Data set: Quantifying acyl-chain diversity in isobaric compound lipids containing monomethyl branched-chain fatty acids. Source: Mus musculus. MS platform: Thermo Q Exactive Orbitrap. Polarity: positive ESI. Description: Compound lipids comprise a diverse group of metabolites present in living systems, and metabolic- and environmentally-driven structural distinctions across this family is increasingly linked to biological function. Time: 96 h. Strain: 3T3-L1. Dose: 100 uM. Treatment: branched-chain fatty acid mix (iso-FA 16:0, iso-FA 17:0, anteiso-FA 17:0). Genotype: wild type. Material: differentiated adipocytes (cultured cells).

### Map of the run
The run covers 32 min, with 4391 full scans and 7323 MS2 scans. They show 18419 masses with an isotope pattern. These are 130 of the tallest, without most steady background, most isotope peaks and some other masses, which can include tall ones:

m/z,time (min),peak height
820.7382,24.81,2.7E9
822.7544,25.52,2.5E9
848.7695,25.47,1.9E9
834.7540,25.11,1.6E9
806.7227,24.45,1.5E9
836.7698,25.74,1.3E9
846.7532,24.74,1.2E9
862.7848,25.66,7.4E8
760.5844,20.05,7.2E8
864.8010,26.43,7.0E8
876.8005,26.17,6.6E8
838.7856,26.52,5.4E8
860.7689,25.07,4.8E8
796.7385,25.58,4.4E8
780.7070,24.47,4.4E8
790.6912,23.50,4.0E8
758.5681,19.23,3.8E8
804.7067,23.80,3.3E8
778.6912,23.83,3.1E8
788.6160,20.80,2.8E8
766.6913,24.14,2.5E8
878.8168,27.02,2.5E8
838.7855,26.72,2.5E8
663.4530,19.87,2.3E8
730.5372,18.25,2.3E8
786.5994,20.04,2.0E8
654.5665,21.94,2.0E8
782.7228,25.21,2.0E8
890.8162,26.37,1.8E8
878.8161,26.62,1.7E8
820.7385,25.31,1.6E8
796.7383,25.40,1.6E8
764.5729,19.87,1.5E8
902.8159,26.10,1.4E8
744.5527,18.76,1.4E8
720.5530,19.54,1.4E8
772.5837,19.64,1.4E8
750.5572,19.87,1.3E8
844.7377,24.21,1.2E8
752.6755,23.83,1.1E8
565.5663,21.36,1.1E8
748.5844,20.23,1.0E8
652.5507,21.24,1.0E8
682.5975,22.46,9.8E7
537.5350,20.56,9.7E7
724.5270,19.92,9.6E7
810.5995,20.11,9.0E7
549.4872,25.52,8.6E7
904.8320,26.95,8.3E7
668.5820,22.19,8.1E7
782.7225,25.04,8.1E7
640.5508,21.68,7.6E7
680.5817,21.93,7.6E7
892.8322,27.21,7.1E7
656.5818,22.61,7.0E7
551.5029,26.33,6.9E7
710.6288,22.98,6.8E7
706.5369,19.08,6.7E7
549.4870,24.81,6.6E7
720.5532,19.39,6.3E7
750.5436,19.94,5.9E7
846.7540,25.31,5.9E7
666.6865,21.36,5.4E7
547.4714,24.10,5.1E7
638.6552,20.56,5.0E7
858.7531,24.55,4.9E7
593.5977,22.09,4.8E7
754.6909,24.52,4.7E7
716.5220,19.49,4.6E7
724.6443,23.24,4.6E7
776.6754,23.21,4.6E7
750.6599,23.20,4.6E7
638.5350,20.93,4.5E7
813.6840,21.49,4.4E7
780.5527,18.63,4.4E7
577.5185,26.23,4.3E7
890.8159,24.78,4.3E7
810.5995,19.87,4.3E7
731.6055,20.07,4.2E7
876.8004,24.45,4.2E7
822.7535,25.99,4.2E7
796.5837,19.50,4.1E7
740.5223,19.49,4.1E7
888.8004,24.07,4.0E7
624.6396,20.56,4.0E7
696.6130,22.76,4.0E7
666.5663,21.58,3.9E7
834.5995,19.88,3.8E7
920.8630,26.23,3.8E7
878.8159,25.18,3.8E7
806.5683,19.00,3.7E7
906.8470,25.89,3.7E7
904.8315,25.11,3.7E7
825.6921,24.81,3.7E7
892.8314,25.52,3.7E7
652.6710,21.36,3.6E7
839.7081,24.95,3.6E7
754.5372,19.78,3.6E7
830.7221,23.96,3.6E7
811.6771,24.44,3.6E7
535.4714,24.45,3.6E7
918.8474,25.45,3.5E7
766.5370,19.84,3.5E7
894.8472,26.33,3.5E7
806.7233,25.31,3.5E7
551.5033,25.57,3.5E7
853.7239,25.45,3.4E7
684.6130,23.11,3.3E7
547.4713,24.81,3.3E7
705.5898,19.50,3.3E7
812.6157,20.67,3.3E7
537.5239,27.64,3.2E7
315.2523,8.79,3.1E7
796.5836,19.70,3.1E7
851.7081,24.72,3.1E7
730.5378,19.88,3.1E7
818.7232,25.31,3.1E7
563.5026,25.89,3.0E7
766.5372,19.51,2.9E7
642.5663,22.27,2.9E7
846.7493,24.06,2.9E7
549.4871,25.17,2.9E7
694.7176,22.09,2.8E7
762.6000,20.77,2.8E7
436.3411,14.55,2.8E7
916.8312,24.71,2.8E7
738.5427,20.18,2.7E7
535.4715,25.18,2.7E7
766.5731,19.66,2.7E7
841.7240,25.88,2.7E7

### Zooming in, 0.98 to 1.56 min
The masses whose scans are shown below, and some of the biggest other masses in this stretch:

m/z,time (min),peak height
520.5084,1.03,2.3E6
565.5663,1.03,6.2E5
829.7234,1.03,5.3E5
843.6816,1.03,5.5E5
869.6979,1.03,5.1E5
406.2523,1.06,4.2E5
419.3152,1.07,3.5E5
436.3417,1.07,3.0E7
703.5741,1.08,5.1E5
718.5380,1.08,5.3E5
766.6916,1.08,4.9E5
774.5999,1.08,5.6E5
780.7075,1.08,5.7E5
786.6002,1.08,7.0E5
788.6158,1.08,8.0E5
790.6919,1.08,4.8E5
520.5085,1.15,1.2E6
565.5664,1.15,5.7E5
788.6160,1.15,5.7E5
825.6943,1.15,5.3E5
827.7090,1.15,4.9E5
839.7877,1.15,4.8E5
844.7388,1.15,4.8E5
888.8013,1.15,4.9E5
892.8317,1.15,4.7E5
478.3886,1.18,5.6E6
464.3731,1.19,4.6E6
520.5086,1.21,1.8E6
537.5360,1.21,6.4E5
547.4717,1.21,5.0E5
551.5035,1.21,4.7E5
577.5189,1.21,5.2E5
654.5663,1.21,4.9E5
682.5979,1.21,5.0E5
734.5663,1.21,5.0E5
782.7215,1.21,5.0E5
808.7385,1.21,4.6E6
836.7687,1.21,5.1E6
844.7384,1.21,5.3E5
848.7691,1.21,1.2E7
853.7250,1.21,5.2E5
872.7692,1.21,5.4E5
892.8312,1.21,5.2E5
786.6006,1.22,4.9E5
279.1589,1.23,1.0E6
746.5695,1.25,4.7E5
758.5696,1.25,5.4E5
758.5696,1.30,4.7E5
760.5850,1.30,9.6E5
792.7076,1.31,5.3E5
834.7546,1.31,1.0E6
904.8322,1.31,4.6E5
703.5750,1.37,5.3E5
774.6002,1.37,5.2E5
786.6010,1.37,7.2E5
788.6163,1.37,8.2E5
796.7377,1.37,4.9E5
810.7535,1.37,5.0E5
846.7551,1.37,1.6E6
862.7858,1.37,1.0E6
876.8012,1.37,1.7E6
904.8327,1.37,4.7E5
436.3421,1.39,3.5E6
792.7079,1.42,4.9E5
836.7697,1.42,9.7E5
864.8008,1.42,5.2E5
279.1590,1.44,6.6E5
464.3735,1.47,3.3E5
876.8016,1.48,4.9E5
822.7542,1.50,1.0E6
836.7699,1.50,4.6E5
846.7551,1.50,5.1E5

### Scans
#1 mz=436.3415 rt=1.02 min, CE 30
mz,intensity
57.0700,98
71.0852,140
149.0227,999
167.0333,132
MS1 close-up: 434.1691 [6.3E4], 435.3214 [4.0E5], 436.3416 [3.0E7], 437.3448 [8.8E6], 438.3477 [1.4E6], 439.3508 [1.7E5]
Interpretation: Ion C26H46NO4+, likely [M+NH4]+ of C26H42O4; structure open. Class: Benzene and substituted derivatives.
Structure candidates for C26H42O4 [M+NH4]+, most likely first:
- 11% Dinonyl phthalate, CCCCCCCCCOC(=O)c1ccccc1C(=O)OCCCCCCCCC
- 5% Octyl decyl phthalate, CCCCCCCCCCOC(=O)c1ccccc1C(=O)OCCCCCCCC
- 4% 1-O-heptyl 2-O-undecyl benzene-1,2-dicarboxylate, CCCCCCCCCCCOC(=O)c1ccccc1C(=O)OCCCCCCC
- 3% bis(2-ethylheptyl) benzene-1,2-dicarboxylate, CCCCCC(CC)COC(=O)c1ccccc1C(=O)OCC(CC)CCCCC
- 77% other
Assigned peaks:
- m/z 167.0333 C8H7O4+
- m/z 149.0227 C8H5O3+
- m/z 71.0852 C5H11+
- m/z 57.0700 C4H9+

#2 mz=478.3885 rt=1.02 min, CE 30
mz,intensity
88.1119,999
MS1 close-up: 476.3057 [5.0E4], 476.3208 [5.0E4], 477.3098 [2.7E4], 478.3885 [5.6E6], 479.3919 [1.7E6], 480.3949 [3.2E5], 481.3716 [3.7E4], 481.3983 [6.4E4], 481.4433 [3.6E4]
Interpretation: Tentative composition C29H52NO4+. Class: Steroids and steroid derivatives. A better scan would help confirm this.
Assigned peaks:
- m/z 88.1119 C5H14N+

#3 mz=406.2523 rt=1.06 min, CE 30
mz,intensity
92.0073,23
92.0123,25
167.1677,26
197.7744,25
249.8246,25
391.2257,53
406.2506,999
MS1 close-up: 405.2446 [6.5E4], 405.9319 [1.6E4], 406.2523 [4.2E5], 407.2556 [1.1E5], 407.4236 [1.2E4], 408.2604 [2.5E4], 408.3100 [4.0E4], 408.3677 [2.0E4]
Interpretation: Tentative composition C30H32N+. A better scan would help confirm this.

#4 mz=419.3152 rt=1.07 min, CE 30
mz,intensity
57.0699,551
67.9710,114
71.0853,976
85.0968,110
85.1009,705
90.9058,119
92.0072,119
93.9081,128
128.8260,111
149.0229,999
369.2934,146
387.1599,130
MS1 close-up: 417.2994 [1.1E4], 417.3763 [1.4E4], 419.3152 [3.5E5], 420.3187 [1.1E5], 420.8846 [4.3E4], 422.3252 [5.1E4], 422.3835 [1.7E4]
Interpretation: Ion C26H43O4+, likely [M+H]+ of C26H42O4; structure open. Class: Benzene and substituted derivatives.
Assigned peaks:
- m/z 149.0229 C8H5O3+
- m/z 85.1009 C6H13+
- m/z 71.0853 C5H11+
- m/z 57.0699 C4H9+

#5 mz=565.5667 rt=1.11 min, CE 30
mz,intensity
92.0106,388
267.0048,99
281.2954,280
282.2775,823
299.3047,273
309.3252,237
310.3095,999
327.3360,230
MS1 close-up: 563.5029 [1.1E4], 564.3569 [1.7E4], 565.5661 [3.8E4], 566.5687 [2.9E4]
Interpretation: [M+H]+ of C36H72N2O2; a weak lead is N-[2-(hexadecanoylamino)ethyl]octadecanamide, CCCCCCCCCCCCCCCCCC(=O)NCCNC(=O)CCCCCCCCCCCCCCC or something close to it.
Structure candidates for C36H72N2O2 [M+H]+, most likely first:
- 42% N-[2-(hexadecanoylamino)ethyl]octadecanamide, CCCCCCCCCCCCCCCCCC(=O)NCCNC(=O)CCCCCCCCCCCCCCC
- 58% other
Assigned peaks:
- m/z 327.3360 C20H43N2O+
- m/z 310.3095 C20H40NO+
- m/z 309.3252 C20H41N2+
- m/z 299.3047 C18H39N2O+
- m/z 282.2775 C18H36NO+
- m/z 281.2954 C18H37N2+

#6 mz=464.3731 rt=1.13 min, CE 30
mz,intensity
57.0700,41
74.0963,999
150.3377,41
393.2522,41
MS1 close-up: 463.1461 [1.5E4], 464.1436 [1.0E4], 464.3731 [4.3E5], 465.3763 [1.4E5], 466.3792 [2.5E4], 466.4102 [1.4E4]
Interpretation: Tentative composition C28H50NO4+.
Assigned peaks:
- m/z 74.0963 C4H12N+
- m/z 57.0700 C4H9+

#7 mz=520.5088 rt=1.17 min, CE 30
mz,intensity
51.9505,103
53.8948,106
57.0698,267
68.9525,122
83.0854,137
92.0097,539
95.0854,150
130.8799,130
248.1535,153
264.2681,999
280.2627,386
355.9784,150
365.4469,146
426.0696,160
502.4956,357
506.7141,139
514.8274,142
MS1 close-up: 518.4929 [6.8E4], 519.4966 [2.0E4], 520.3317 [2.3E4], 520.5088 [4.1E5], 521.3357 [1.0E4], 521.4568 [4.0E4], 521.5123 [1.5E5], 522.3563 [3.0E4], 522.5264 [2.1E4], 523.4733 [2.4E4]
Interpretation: Tentative composition C34H66NO2+.
Assigned peaks:
- m/z 502.4956 C34H64NO+
- m/z 280.2627 C18H34NO+
- m/z 264.2681 C18H34N+
- m/z 95.0854 C7H11+
- m/z 83.0854 C6H11+
- m/z 57.0698 C4H9+

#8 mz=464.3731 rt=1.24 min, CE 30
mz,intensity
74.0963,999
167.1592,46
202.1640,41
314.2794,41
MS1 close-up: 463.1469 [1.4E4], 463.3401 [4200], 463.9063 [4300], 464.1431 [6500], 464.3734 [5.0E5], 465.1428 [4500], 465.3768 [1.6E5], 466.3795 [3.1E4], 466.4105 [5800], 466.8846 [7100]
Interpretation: Tentative composition C28H50NO4+.
Assigned peaks:
- m/z 74.0963 C4H12N+

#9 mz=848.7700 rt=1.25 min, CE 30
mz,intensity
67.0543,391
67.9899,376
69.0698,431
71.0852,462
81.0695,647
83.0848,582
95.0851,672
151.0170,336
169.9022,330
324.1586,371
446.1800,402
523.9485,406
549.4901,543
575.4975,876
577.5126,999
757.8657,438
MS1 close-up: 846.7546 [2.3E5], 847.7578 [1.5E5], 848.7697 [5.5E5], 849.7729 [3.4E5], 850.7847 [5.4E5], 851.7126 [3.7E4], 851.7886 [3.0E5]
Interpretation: The ion is C53H102NO6+.

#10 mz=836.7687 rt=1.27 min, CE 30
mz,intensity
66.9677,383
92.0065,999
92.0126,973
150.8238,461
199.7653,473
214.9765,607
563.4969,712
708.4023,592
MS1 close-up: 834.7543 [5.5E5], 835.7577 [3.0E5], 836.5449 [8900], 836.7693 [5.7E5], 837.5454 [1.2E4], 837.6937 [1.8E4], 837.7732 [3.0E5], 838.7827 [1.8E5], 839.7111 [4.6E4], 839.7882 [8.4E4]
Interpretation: Tentative composition C52H102NO6+. Much of the strong signal is not assigned to this ion.

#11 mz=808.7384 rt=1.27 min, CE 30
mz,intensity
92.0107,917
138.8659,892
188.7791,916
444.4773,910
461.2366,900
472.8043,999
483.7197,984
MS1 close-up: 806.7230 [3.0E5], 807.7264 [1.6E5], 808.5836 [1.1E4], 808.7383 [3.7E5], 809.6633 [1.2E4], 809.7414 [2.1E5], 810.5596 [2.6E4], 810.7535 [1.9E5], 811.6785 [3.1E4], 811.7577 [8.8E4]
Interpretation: Tentative composition C50H98NO6+. Much of the strong signal is not assigned to this ion.

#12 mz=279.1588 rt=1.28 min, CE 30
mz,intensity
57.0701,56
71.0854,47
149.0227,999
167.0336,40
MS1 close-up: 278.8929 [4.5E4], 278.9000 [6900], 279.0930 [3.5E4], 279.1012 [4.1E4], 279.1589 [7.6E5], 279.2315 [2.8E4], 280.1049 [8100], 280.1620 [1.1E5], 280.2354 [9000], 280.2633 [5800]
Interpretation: Tentatively MEHP, CCCCC(CC)COC(=O)c1ccccc1C(=O)O (C16H22O4, [M+H]+). Class: Benzene and substituted derivatives.
Structure candidates for C16H22O4 [M+H]+, most likely first:
- 66% MEHP, CCCCC(CC)COC(=O)c1ccccc1C(=O)O
- 4% Octyl hydrogen phthalate, CCCCCCCCOC(=O)c1ccccc1C(=O)O
- 30% other
Assigned peaks:
- m/z 167.0336 C8H7O4+
- m/z 149.0227 C8H5O3+
- m/z 71.0854 C5H11+
- m/z 57.0701 C4H9+

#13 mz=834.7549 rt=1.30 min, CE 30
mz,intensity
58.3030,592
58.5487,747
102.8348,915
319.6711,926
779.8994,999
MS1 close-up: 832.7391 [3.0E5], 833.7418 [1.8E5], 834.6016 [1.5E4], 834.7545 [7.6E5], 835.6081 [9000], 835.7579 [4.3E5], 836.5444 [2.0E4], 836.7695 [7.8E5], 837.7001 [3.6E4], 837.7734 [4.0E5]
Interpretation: Tentative composition C52H100NO6+. A better scan would help confirm this. Much of the strong signal is not assigned to this ion.

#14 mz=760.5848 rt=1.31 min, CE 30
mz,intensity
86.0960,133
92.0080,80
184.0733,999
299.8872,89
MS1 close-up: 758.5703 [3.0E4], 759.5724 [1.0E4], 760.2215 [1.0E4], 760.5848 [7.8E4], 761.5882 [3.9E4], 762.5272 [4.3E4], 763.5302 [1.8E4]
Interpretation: Ion C42H83NO8P+, likely [M+H]+ of C42H82NO8P; structure open. Class: Glycerophospholipids.
Assigned peaks:
- m/z 184.0733 C5H15NO4P+
- m/z 86.0960 C5H12N+

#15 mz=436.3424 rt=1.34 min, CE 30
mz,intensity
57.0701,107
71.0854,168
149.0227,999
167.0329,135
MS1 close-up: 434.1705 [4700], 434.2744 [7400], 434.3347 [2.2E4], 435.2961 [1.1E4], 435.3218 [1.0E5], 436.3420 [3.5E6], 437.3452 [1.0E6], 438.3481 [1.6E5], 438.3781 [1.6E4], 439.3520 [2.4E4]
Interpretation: Ion C26H46NO4+, likely [M+NH4]+ of C26H42O4; structure open. Class: Benzene and substituted derivatives.
Structure candidates for C26H42O4 [M+NH4]+, most likely first:
- 11% Dinonyl phthalate, CCCCCCCCCOC(=O)c1ccccc1C(=O)OCCCCCCCCC
- 5% Octyl decyl phthalate, CCCCCCCCCCOC(=O)c1ccccc1C(=O)OCCCCCCCC
- 4% 1-O-heptyl 2-O-undecyl benzene-1,2-dicarboxylate, CCCCCCCCCCCOC(=O)c1ccccc1C(=O)OCCCCCCC
- 3% bis(2-ethylheptyl) benzene-1,2-dicarboxylate, CCCCCC(CC)COC(=O)c1ccccc1C(=O)OCC(CC)CCCCC
- 77% other
Assigned peaks:
- m/z 167.0329 C8H7O4+
- m/z 149.0227 C8H5O3+
- m/z 71.0854 C5H11+
- m/z 57.0701 C4H9+

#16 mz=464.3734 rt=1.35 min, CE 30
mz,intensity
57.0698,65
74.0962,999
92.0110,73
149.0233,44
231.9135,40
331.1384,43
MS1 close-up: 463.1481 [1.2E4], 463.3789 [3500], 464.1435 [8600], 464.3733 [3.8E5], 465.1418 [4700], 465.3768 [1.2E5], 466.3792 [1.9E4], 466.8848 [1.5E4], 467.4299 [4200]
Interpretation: Tentative composition C28H50NO4+.
Assigned peaks:
- m/z 149.0233 C8H5O3+
- m/z 74.0962 C4H12N+
- m/z 57.0698 C4H9+

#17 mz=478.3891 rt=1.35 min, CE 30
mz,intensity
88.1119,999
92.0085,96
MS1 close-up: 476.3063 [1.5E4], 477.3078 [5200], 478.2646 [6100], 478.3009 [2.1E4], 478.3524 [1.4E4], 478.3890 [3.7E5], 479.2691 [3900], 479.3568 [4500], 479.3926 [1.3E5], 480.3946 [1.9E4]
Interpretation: Tentative composition C29H52NO4+. Class: Steroids and steroid derivatives.
Assigned peaks:
- m/z 88.1119 C5H14N+

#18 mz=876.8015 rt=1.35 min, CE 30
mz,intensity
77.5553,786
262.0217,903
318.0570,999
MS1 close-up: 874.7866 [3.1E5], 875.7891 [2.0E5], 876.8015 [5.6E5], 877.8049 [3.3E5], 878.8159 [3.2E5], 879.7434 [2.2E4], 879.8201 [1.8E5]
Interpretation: The ion is C55H106NO6+. A better scan would help confirm this. Much of the strong signal is not assigned to this ion.

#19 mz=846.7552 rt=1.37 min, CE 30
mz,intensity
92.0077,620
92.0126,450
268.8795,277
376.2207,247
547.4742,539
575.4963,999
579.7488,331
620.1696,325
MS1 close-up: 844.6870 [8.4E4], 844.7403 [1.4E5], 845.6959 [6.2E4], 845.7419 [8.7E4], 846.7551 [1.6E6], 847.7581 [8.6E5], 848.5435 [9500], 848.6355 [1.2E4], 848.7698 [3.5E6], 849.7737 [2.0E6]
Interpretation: The ion is C53H100NO6+. A better scan would help confirm this.

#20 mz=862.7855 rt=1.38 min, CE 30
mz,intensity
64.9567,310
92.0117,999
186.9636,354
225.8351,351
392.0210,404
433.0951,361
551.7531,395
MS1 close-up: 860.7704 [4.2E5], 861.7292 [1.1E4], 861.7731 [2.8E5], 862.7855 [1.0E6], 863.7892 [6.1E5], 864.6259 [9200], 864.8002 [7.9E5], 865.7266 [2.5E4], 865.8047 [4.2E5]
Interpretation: The ion is C54H104NO6+. A better scan would help confirm this.

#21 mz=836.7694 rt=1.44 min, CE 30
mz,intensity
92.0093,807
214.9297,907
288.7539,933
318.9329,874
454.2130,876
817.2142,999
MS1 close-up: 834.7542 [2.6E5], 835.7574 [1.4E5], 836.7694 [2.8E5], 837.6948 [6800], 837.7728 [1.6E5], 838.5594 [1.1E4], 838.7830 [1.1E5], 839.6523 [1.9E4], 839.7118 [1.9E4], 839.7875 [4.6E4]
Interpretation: Tentative composition C52H102NO6+. Much of the strong signal is not assigned to this ion.

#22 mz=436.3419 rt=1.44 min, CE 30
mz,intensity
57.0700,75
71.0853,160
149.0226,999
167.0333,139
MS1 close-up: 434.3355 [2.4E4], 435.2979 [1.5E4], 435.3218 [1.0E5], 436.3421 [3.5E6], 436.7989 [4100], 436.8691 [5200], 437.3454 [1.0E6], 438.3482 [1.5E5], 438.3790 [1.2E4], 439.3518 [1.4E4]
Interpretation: Ion C26H46NO4+, likely [M+NH4]+ of C26H42O4; structure open. Class: Benzene and substituted derivatives.
Structure candidates for C26H42O4 [M+NH4]+, most likely first:
- 11% Dinonyl phthalate, CCCCCCCCCOC(=O)c1ccccc1C(=O)OCCCCCCCCC
- 5% Octyl decyl phthalate, CCCCCCCCCCOC(=O)c1ccccc1C(=O)OCCCCCCCC
- 4% 1-O-heptyl 2-O-undecyl benzene-1,2-dicarboxylate, CCCCCCCCCCCOC(=O)c1ccccc1C(=O)OCCCCCCC
- 3% bis(2-ethylheptyl) benzene-1,2-dicarboxylate, CCCCCC(CC)COC(=O)c1ccccc1C(=O)OCC(CC)CCCCC
- 77% other
Assigned peaks:
- m/z 167.0333 C8H7O4+
- m/z 149.0226 C8H5O3+
- m/z 71.0853 C5H11+
- m/z 57.0700 C4H9+

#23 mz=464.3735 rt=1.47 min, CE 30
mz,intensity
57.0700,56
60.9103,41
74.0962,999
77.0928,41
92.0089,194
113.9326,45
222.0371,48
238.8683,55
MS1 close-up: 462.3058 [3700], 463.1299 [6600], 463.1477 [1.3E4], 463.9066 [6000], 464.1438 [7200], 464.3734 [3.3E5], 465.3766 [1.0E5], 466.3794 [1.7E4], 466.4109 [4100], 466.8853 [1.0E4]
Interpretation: Tentative composition C28H50NO4+. A better scan would help confirm this.
Assigned peaks:
- m/z 74.0962 C4H12N+
- m/z 57.0700 C4H9+

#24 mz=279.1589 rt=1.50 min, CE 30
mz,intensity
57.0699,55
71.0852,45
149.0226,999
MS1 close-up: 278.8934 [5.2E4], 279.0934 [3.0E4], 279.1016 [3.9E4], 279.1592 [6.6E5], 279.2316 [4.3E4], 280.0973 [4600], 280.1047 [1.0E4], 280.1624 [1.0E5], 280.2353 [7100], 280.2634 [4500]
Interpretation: Tentatively MEHP, CCCCC(CC)COC(=O)c1ccccc1C(=O)O (C16H22O4, [M+H]+). Class: Benzene and substituted derivatives.
Structure candidates for C16H22O4 [M+H]+, most likely first:
- 65% MEHP, CCCCC(CC)COC(=O)c1ccccc1C(=O)O
- 4% Octyl hydrogen phthalate, CCCCCCCCOC(=O)c1ccccc1C(=O)O
- 31% other
Assigned peaks:
- m/z 149.0226 C8H5O3+
- m/z 71.0852 C5H11+
- m/z 57.0699 C4H9+

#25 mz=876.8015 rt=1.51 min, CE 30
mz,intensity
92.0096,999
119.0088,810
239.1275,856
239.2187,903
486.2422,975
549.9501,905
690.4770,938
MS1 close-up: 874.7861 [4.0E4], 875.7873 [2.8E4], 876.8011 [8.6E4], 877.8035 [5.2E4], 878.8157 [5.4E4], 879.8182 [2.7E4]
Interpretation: Tentative composition C55H106NO6+.

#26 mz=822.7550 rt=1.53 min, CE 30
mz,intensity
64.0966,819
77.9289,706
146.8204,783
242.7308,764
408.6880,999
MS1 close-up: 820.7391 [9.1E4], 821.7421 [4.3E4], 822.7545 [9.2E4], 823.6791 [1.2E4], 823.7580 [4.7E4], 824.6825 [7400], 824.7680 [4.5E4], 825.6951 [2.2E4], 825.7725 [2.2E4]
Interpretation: The ion is C51H100NO6+. A better scan would help confirm this. Much of the strong signal is not assigned to this ion.

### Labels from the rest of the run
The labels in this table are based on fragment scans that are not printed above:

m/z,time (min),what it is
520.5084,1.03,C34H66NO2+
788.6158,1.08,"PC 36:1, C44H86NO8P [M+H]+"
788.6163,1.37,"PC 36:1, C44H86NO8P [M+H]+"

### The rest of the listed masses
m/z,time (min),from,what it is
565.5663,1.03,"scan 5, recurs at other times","tentatively N-[2-(hexadecanoylamino)ethyl]octadecanamide or an isomer, C36H72N2O2 [M+H]+, usually a lab contaminant (perhaps background, or a peak's tail)"
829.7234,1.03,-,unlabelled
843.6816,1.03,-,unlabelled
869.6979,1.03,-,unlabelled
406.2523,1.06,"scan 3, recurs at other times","tentatively C30H32N+ (perhaps background, or a peak's tail)"
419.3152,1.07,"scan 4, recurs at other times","probably C26H42O4 [M+H]+ (perhaps background, or a peak's tail)"
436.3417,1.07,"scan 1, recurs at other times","probably C26H42O4 [M+NH4]+ (perhaps background, or a peak's tail)"
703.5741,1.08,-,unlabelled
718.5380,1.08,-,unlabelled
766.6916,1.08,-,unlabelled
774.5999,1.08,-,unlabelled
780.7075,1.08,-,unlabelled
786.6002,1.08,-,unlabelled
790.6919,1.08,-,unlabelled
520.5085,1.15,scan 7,tentatively C34H66NO2+
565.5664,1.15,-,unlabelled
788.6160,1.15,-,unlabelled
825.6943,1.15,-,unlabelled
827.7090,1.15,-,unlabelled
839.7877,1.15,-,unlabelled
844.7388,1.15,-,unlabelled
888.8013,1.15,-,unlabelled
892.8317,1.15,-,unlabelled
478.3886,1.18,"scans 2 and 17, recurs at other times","tentatively C29H52NO4+ (perhaps background, or a peak's tail)"
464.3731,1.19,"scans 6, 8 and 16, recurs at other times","tentatively C28H50NO4+ (perhaps background, or a peak's tail)"
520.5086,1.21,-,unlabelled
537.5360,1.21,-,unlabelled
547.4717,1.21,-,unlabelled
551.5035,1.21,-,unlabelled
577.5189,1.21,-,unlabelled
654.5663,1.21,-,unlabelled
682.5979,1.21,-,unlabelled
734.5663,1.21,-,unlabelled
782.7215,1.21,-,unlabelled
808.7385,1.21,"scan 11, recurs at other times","tentatively C50H98NO6+ (the spectrum may be mixed) (perhaps background, or a peak's tail)"
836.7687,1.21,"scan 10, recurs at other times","tentatively C52H102NO6+ (the spectrum may be mixed) (perhaps background, or a peak's tail)"
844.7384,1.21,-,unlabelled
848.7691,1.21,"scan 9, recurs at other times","probably C53H102NO6+ (perhaps background, or a peak's tail)"
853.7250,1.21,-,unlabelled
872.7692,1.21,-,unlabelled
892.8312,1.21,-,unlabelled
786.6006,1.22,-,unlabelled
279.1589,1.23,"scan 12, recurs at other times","tentatively MEHP, C16H22O4 [M+H]+, usually a lab contaminant (perhaps background, or a peak's tail)"
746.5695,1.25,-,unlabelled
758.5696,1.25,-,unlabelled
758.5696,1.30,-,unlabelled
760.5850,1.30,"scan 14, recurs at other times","probably C42H82NO8P [M+H]+ (perhaps background, or a peak's tail)"
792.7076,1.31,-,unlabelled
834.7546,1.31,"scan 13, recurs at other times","tentatively C52H100NO6+ (the spectrum may be mixed) (perhaps background, or a peak's tail)"
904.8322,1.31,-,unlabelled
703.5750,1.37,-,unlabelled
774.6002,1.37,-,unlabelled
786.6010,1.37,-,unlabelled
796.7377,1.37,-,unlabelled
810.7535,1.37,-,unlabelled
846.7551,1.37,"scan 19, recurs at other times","probably C53H100NO6+ (perhaps background, or a peak's tail)"
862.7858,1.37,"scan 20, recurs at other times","probably C54H104NO6+ (perhaps background, or a peak's tail)"
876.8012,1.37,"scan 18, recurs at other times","probably C55H106NO6+ (the spectrum may be mixed) (perhaps background, or a peak's tail)"
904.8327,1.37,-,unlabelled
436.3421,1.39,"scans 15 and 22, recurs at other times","probably C26H42O4 [M+NH4]+ (perhaps background, or a peak's tail)"
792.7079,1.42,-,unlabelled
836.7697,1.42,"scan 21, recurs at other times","tentatively C52H102NO6+ (the spectrum may be mixed) (perhaps background, or a peak's tail)"
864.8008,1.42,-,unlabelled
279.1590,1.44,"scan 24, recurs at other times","tentatively MEHP, C16H22O4 [M+H]+, usually a lab contaminant (perhaps background, or a peak's tail)"
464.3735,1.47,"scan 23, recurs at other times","tentatively C28H50NO4+ (perhaps background, or a peak's tail)"
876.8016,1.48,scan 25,tentatively C55H106NO6+
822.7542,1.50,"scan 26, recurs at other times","probably C51H100NO6+ (the spectrum may be mixed) (perhaps background, or a peak's tail)"
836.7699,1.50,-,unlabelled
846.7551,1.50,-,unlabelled